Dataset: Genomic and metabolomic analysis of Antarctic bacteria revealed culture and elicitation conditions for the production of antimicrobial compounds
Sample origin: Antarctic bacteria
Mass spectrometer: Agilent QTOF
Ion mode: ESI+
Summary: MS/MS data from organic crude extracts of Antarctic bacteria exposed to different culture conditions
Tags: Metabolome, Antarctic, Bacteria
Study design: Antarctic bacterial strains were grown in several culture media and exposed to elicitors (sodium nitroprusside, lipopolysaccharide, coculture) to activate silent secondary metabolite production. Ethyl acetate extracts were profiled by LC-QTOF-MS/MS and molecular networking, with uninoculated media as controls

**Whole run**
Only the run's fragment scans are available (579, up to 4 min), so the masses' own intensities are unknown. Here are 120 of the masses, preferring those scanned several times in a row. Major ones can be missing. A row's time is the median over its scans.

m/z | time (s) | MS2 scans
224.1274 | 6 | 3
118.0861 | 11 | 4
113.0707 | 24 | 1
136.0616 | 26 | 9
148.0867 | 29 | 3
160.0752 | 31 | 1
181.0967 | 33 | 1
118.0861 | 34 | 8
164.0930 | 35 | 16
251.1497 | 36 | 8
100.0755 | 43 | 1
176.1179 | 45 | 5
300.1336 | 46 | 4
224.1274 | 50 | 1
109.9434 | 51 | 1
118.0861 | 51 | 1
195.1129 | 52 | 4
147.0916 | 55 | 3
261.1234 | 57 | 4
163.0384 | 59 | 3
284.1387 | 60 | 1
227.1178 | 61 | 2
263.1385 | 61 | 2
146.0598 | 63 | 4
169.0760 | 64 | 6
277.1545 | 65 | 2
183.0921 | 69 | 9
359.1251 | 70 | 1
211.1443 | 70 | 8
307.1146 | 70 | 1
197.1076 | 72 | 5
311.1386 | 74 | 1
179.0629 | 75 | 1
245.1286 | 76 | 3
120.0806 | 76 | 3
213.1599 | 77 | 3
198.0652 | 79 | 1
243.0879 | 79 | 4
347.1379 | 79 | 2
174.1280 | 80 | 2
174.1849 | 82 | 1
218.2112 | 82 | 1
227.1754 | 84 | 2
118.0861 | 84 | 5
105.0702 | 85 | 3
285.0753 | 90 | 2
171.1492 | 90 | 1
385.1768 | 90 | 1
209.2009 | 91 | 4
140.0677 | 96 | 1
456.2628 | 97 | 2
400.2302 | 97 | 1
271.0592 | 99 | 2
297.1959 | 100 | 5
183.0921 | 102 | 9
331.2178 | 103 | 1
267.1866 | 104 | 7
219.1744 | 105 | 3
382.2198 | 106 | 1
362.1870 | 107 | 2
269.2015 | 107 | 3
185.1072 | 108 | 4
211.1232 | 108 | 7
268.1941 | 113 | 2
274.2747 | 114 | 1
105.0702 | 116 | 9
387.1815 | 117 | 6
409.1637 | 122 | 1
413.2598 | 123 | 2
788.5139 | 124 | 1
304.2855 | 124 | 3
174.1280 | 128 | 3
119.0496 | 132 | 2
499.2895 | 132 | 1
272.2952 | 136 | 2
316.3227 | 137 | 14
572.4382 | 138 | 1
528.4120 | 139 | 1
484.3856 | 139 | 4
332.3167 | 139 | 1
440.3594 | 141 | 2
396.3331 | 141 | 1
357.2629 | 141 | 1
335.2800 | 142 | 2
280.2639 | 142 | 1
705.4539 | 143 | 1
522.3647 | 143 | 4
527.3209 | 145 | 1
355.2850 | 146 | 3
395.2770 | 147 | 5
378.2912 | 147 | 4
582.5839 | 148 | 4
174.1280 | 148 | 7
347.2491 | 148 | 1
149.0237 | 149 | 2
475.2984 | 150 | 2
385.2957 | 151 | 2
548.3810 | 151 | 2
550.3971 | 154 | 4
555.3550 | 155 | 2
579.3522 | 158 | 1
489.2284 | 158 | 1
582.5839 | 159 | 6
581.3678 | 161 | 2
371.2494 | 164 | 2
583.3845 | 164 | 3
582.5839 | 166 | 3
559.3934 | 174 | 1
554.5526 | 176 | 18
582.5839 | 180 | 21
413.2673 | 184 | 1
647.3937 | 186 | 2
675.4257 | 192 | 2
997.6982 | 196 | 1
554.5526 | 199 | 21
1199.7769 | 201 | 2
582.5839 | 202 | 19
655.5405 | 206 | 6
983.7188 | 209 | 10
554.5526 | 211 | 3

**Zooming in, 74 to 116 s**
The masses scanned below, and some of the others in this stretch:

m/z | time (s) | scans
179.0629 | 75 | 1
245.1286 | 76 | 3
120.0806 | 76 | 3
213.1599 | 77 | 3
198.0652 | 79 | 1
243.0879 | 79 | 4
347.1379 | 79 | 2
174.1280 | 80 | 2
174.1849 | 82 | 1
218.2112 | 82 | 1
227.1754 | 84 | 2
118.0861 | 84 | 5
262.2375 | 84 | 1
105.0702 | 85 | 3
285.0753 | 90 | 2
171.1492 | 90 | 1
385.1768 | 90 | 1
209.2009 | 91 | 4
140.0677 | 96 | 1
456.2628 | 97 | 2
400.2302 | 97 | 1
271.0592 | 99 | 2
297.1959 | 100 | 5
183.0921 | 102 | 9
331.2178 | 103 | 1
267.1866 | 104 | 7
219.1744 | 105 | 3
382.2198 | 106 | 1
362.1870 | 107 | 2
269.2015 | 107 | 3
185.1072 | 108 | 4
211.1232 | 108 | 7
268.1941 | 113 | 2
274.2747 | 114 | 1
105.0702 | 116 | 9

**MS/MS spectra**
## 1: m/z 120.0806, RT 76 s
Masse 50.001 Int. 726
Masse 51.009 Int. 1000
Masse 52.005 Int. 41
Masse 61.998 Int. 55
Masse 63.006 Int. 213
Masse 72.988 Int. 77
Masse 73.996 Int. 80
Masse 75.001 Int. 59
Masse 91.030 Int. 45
Composition C8H10N+; not identified further.

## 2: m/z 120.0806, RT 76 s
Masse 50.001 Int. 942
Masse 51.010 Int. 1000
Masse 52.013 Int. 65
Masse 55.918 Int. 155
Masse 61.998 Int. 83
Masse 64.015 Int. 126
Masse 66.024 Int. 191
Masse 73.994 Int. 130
Composition C8H10N+; not identified further.

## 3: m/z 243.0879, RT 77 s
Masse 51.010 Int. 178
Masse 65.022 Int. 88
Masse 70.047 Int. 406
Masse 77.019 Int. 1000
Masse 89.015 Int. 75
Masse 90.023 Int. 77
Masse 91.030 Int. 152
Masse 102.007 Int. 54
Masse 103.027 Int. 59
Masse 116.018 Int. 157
Composition C12H11N4O2+; not identified further. This scan alone may not settle the call. Much of the strong signal is not assigned to this ion.

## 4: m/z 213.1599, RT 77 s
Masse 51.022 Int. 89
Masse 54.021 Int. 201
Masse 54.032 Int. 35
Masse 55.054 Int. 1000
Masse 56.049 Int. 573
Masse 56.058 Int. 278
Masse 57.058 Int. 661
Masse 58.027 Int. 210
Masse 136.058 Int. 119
Composition C11H21N2O2+; not identified further. Likely class: Carboxylic acids and derivatives.

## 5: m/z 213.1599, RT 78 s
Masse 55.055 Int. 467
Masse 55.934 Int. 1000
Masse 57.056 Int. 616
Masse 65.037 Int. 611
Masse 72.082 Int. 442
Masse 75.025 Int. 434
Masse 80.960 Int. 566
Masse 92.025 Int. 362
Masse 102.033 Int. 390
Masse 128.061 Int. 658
Composition C11H21N2O2+; not identified further. This scan alone may not settle the call. Much of the strong signal is not assigned to this ion.

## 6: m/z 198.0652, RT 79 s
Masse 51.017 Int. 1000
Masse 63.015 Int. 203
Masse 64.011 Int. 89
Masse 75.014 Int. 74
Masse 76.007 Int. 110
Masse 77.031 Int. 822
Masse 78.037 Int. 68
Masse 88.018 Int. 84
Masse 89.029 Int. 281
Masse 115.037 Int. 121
Best ion formula, uncertain: C11H8N3O+. Possibly formed in the source. Much of the strong signal is not assigned to this ion.

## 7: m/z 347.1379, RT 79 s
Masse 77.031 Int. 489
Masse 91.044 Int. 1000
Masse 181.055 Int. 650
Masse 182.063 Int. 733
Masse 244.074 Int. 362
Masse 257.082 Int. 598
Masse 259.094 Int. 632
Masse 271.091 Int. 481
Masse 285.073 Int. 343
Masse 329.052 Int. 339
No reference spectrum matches. No formula scored well.

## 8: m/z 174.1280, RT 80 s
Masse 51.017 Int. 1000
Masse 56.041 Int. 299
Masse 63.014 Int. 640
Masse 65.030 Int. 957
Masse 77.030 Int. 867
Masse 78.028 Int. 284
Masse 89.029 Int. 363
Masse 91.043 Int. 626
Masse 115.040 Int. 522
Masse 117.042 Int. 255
Best ion formula, uncertain: C12H16N+. Much of the strong signal is not assigned to this ion.

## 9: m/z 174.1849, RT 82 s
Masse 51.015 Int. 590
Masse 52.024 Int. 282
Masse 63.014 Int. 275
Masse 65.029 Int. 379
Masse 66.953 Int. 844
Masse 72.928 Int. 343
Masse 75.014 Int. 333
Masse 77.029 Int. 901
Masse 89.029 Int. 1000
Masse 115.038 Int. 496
Best ion formula, uncertain: C10H24NO+. Much of the strong signal is not assigned to this ion.

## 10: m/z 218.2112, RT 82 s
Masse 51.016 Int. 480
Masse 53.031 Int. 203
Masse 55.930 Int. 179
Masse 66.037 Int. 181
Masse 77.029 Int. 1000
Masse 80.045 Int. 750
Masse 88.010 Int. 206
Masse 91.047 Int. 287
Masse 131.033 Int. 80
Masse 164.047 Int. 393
Best ion formula, uncertain: C12H28NO2+. This scan alone may not settle the call. Much of the strong signal is not assigned to this ion.

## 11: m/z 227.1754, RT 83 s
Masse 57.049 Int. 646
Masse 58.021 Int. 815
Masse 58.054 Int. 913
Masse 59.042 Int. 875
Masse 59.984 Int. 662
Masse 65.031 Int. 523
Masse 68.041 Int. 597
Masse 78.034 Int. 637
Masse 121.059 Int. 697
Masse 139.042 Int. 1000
Best ion formula, uncertain: C12H23N2O2+. This scan alone may not settle the call. Much of the strong signal is not assigned to this ion.

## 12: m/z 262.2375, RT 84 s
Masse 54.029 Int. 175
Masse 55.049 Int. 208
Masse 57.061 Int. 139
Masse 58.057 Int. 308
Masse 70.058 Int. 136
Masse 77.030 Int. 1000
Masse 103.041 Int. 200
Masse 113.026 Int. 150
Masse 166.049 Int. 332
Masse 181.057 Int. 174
Best ion formula, uncertain: C14H32NO3+. This scan alone may not settle the call. Much of the strong signal is not assigned to this ion.

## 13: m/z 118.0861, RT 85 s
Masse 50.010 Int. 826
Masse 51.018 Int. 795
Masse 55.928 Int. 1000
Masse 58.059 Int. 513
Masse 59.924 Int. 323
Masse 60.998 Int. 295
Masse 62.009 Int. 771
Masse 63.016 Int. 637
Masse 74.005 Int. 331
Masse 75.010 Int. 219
Composition C5H12NO2+; not identified further. This scan alone may not settle the call. Much of the strong signal is not assigned to this ion.

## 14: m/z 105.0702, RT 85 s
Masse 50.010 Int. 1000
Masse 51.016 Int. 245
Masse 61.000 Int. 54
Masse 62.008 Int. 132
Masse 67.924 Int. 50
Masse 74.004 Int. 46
Composition C8H9+; not identified further. Much of the strong signal is not assigned to this ion.

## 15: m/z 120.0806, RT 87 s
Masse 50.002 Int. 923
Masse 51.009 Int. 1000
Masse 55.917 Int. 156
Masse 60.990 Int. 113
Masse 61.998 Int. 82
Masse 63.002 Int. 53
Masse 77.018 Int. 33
Composition C8H10N+; not identified further.

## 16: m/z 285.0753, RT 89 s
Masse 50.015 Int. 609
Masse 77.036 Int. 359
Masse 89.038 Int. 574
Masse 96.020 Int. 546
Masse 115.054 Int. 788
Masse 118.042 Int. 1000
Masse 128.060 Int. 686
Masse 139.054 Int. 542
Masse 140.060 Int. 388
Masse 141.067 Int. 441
Fragments: 115.054 C9H7+, 89.038 C7H5+. Likely formula C16H12O5 ([M+H]+, ion C16H13O5+).
Ranked candidates for C16H12O5 [M+H]+:
- Glycitein, COc1cc2c(=O)c(-c3ccc(O)cc3)coc2cc1O 0.27
- something else 0.73

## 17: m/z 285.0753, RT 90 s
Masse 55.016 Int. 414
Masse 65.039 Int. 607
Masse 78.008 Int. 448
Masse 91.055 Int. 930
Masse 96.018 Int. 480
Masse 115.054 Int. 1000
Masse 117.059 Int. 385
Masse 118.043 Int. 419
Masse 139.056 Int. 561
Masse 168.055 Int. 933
Likely formula C16H12O5 ([M+H]+, ion C16H13O5+).
Ranked candidates for C16H12O5 [M+H]+:
- Glycitein, COc1cc2c(=O)c(-c3ccc(O)cc3)coc2cc1O 0.34
- Oxoflaccidin, COc1cc2c3c(c1O)c(=O)oc1cc(O)cc(c13)CC2 0.06
- something else 0.60

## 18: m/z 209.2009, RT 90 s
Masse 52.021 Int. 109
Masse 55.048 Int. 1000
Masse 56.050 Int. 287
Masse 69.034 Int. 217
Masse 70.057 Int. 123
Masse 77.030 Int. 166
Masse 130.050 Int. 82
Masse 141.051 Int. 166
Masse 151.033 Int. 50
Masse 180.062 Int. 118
Best ion formula, uncertain: C13H25N2+. This scan alone may not settle the call. Much of the strong signal is not assigned to this ion.

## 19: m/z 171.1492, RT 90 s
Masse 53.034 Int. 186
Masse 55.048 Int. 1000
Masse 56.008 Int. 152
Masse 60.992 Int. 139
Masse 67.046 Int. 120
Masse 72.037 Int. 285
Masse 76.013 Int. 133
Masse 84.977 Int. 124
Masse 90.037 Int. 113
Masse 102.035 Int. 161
Composition C9H19N2O+; not identified further. This scan alone may not settle the call. Much of the strong signal is not assigned to this ion.

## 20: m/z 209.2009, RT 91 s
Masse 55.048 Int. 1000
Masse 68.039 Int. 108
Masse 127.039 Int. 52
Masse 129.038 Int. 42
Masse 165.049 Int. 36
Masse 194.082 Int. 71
Best ion formula, uncertain: C13H25N2+. This scan alone may not settle the call. Much of the strong signal is not assigned to this ion.

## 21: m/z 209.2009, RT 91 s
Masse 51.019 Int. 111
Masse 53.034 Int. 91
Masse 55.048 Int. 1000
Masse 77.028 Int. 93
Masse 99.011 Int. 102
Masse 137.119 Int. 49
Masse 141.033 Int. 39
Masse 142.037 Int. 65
Composition C13H25N2+; not identified further. This scan alone may not settle the call. Much of the strong signal is not assigned to this ion.

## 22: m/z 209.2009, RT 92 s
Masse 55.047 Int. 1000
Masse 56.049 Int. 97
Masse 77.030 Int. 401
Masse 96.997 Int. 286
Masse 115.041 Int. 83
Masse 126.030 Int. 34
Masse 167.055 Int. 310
Composition C13H25N2+; not identified further. This scan alone may not settle the call. Much of the strong signal is not assigned to this ion.

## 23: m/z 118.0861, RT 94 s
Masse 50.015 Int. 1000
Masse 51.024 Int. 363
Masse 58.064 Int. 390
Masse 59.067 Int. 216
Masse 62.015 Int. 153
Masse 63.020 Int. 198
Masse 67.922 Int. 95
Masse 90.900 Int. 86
Best ion formula, uncertain: C5H12NO2+.

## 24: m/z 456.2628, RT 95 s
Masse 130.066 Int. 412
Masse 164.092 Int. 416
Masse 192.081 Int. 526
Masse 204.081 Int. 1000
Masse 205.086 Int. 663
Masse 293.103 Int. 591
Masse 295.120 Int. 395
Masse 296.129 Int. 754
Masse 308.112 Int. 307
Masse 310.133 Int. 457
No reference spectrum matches. No formula scored well.

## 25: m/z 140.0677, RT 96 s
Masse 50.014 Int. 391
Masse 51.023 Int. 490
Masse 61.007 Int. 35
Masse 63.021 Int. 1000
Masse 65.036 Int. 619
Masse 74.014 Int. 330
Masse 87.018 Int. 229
Best ion formula, uncertain: C5H11NNaO2+.

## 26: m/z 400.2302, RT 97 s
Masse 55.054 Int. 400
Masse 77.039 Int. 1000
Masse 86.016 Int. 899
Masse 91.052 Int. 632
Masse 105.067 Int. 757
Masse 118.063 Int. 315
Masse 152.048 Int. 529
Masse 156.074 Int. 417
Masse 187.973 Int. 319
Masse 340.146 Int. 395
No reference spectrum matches. No formula scored well. Fragments with one fitting formula: 77.039 C6H5+, 55.054 C4H7+.

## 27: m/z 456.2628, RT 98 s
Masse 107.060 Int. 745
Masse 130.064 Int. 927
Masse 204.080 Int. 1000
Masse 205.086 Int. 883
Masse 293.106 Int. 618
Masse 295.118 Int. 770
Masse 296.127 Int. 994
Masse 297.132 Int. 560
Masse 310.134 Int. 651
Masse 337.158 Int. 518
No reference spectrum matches. No formula scored well.

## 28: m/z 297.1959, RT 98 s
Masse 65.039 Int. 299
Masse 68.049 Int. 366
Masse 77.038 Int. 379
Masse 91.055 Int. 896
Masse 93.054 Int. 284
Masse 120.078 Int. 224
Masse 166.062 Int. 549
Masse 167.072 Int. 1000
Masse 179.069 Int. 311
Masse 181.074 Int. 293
Best ion formula, uncertain: C19H25N2O+.

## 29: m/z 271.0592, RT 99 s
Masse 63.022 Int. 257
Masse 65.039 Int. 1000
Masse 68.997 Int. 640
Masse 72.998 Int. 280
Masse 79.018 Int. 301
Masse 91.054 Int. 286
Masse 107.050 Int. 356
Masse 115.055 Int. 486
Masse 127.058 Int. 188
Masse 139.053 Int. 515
Assigned ions: 139.053 C11H7+, 115.055 C9H7+, 68.997 C3HO2+, 65.039 C5H5+. Composition C15H11O5+; not identified further.

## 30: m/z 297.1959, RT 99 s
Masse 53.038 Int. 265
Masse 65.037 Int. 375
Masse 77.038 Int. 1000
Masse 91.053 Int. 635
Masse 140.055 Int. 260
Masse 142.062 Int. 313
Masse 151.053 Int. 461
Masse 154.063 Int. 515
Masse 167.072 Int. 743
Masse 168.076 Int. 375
Assigned ions: 154.063 C11H8N+, 151.053 C12H7+, 91.053 C7H7+, 77.038 C6H5+. Best ion formula, uncertain: C19H25N2O+.

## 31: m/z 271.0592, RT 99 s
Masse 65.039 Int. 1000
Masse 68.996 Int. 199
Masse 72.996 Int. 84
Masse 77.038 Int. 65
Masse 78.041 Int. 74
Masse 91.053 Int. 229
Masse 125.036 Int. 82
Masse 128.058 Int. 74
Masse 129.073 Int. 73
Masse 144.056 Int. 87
Composition C15H11O5+; not identified further.

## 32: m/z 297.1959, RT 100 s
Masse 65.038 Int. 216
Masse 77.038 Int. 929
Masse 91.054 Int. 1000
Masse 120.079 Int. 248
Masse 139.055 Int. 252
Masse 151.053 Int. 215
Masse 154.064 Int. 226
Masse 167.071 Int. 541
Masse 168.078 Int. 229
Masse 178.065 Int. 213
Best ion formula, uncertain: C19H25N2O+.

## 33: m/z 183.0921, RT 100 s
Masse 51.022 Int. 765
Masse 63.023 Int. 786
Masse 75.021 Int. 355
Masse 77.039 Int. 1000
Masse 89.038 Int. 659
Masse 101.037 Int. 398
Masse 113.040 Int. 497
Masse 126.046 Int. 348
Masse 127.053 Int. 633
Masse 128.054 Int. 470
Likely formula C12H10N2 ([M+H]+, ion C12H11N2+).
Ranked candidates for C12H10N2 [M+H]+:
- 5,10-dihydrophenazine, c1ccc2c(c1)Nc1ccccc1N2 0.07
- 9H-carbazol-3-amine, Nc1ccc2[nH]c3ccccc3c2c1 0.05
- something else 0.88

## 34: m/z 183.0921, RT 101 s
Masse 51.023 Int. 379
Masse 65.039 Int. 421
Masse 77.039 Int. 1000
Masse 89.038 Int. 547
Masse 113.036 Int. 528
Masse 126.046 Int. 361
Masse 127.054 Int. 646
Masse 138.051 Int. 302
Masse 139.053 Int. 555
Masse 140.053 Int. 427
Likely formula C12H10N2 ([M+H]+, ion C12H11N2+).
Ranked candidates for C12H10N2 [M+H]+:
- 5,10-dihydrophenazine, c1ccc2c(c1)Nc1ccccc1N2 0.22
- something else 0.78

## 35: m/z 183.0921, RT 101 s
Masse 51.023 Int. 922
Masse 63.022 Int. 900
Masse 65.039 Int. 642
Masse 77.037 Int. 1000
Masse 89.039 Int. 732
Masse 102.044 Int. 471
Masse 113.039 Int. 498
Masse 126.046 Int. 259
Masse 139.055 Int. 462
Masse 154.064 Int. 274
Peaks explained: 77.037 C6H5+, 63.022 C5H3+, 51.023 C4H3+. Likely formula C12H10N2 ([M+H]+, ion C12H11N2+).
Ranked candidates for C12H10N2 [M+H]+:
- 5,10-dihydrophenazine, c1ccc2c(c1)Nc1ccccc1N2 0.07
- 9H-carbazol-3-amine, Nc1ccc2[nH]c3ccccc3c2c1 0.05
- something else 0.88

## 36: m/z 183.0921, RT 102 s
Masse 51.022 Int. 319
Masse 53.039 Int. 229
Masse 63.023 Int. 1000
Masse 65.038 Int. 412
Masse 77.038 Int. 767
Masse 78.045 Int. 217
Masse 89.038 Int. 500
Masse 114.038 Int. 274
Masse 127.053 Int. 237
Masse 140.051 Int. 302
Assigned ions: 89.038 C7H5+, 77.038 C6H5+, 65.038 C5H5+, 63.023 C5H3+. Likely formula C12H10N2 ([M+H]+, ion C12H11N2+).
Ranked candidates for C12H10N2 [M+H]+:
- 5,10-dihydrophenazine, c1ccc2c(c1)Nc1ccccc1N2 0.07
- 9H-carbazol-3-amine, Nc1ccc2[nH]c3ccccc3c2c1 0.05
- something else 0.88

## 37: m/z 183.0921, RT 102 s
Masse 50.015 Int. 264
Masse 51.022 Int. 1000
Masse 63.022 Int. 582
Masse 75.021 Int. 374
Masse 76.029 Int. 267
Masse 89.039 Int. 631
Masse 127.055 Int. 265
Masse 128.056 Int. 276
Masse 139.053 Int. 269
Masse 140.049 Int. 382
Fragments: 140.049 C10H6N+, 139.053 C11H7+, 127.055 C10H7+, 89.039 C7H5+, 63.022 C5H3+, 51.022 C4H3+. Likely formula C12H10N2 ([M+H]+, ion C12H11N2+).
Ranked candidates for C12H10N2 [M+H]+:
- 5,10-dihydrophenazine, c1ccc2c(c1)Nc1ccccc1N2 0.07
- 9H-carbazol-3-amine, Nc1ccc2[nH]c3ccccc3c2c1 0.05
- something else 0.88

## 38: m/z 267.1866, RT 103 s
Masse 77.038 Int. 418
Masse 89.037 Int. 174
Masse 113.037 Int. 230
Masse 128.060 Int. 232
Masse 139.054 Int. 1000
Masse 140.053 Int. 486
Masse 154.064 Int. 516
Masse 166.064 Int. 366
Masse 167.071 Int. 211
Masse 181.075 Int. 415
Reads as calcium adduct ion (CaC14H29NO+).

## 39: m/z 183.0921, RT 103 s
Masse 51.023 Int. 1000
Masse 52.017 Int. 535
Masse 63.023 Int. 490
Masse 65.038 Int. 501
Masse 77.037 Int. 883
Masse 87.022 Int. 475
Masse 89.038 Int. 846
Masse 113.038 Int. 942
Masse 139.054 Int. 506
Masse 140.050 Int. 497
Peaks explained: 113.038 C9H5+, 51.023 C4H3+. Likely formula C12H10N2 ([M+H]+, ion C12H11N2+).

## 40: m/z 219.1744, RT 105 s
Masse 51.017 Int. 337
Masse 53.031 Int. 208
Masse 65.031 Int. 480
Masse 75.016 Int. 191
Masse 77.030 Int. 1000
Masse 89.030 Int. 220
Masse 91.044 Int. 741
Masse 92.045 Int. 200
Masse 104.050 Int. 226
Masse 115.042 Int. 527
Best ion formula, uncertain: C15H23O+. This scan alone may not settle the call. Much of the strong signal is not assigned to this ion.

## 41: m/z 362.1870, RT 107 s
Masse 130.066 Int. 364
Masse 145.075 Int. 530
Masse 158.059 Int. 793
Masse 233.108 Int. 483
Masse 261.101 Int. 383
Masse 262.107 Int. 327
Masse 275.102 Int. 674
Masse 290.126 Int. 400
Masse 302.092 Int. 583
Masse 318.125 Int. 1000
Best ion formula, uncertain: C22H24N3O2+.

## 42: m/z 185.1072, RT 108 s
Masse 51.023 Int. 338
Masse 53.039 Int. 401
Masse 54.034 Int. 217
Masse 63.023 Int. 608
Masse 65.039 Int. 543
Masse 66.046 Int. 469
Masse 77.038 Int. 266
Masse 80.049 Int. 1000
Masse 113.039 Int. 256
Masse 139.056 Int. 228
Likely formula C12H12N2 ([M+H]+, ion C12H13N2+).

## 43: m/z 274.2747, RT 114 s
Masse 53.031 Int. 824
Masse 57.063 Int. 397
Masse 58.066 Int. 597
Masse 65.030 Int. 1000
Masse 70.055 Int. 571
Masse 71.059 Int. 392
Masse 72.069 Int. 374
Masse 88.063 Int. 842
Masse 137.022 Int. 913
Best ion formula, uncertain: C16H36NO2+. This scan alone may not settle the call. Much of the strong signal is not assigned to this ion.

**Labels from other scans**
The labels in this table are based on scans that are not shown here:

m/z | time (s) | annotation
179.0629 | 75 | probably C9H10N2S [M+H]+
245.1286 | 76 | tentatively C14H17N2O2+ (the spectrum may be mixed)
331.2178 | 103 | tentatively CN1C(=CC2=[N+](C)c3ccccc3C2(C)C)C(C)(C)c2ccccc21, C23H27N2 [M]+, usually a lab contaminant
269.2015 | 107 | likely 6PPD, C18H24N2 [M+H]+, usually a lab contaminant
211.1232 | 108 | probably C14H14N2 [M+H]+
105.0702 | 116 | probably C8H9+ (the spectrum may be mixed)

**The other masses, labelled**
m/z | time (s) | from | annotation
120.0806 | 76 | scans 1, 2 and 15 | C8H10N+
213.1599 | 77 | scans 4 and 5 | C11H21N2O2+
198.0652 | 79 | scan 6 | tentatively C11H8N3O+ (the spectrum may be mixed)
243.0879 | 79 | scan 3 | probably C12H11N4O2+ (the spectrum may be mixed)
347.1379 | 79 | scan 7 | unknown
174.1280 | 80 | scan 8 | tentatively C12H16N+ (the spectrum may be mixed)
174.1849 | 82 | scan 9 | tentatively C10H24NO+ (the spectrum may be mixed)
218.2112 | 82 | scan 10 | tentatively C12H28NO2+ (the spectrum may be mixed)
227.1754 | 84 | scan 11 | tentatively C12H23N2O2+ (the spectrum may be mixed)
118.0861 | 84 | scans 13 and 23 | probably C5H12NO2+ (the spectrum may be mixed)
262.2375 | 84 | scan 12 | tentatively C14H32NO3+ (the spectrum may be mixed)
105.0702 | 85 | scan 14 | probably C8H9+ (the spectrum may be mixed)
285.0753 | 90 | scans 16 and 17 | probably C16H12O5 [M+H]+
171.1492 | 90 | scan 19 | probably C9H19N2O+ (the spectrum may be mixed)
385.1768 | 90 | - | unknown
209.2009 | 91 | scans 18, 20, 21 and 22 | tentatively C13H25N2+ (the spectrum may be mixed)
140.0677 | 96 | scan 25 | tentatively C5H11NNaO2+
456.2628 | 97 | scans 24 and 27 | unknown
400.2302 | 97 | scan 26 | unknown
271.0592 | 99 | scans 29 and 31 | C15H11O5+
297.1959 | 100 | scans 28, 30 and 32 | tentatively C19H25N2O+
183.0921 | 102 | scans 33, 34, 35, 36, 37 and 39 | probably C12H10N2 [M+H]+
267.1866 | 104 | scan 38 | probably a calcium adduct ion
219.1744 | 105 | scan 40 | tentatively C15H23O+ (the spectrum may be mixed)
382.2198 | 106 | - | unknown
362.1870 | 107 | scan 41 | tentatively C22H24N3O2+
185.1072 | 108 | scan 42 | probably C12H12N2 [M+H]+
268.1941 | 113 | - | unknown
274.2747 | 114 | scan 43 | tentatively C16H36NO2+ (the spectrum may be mixed)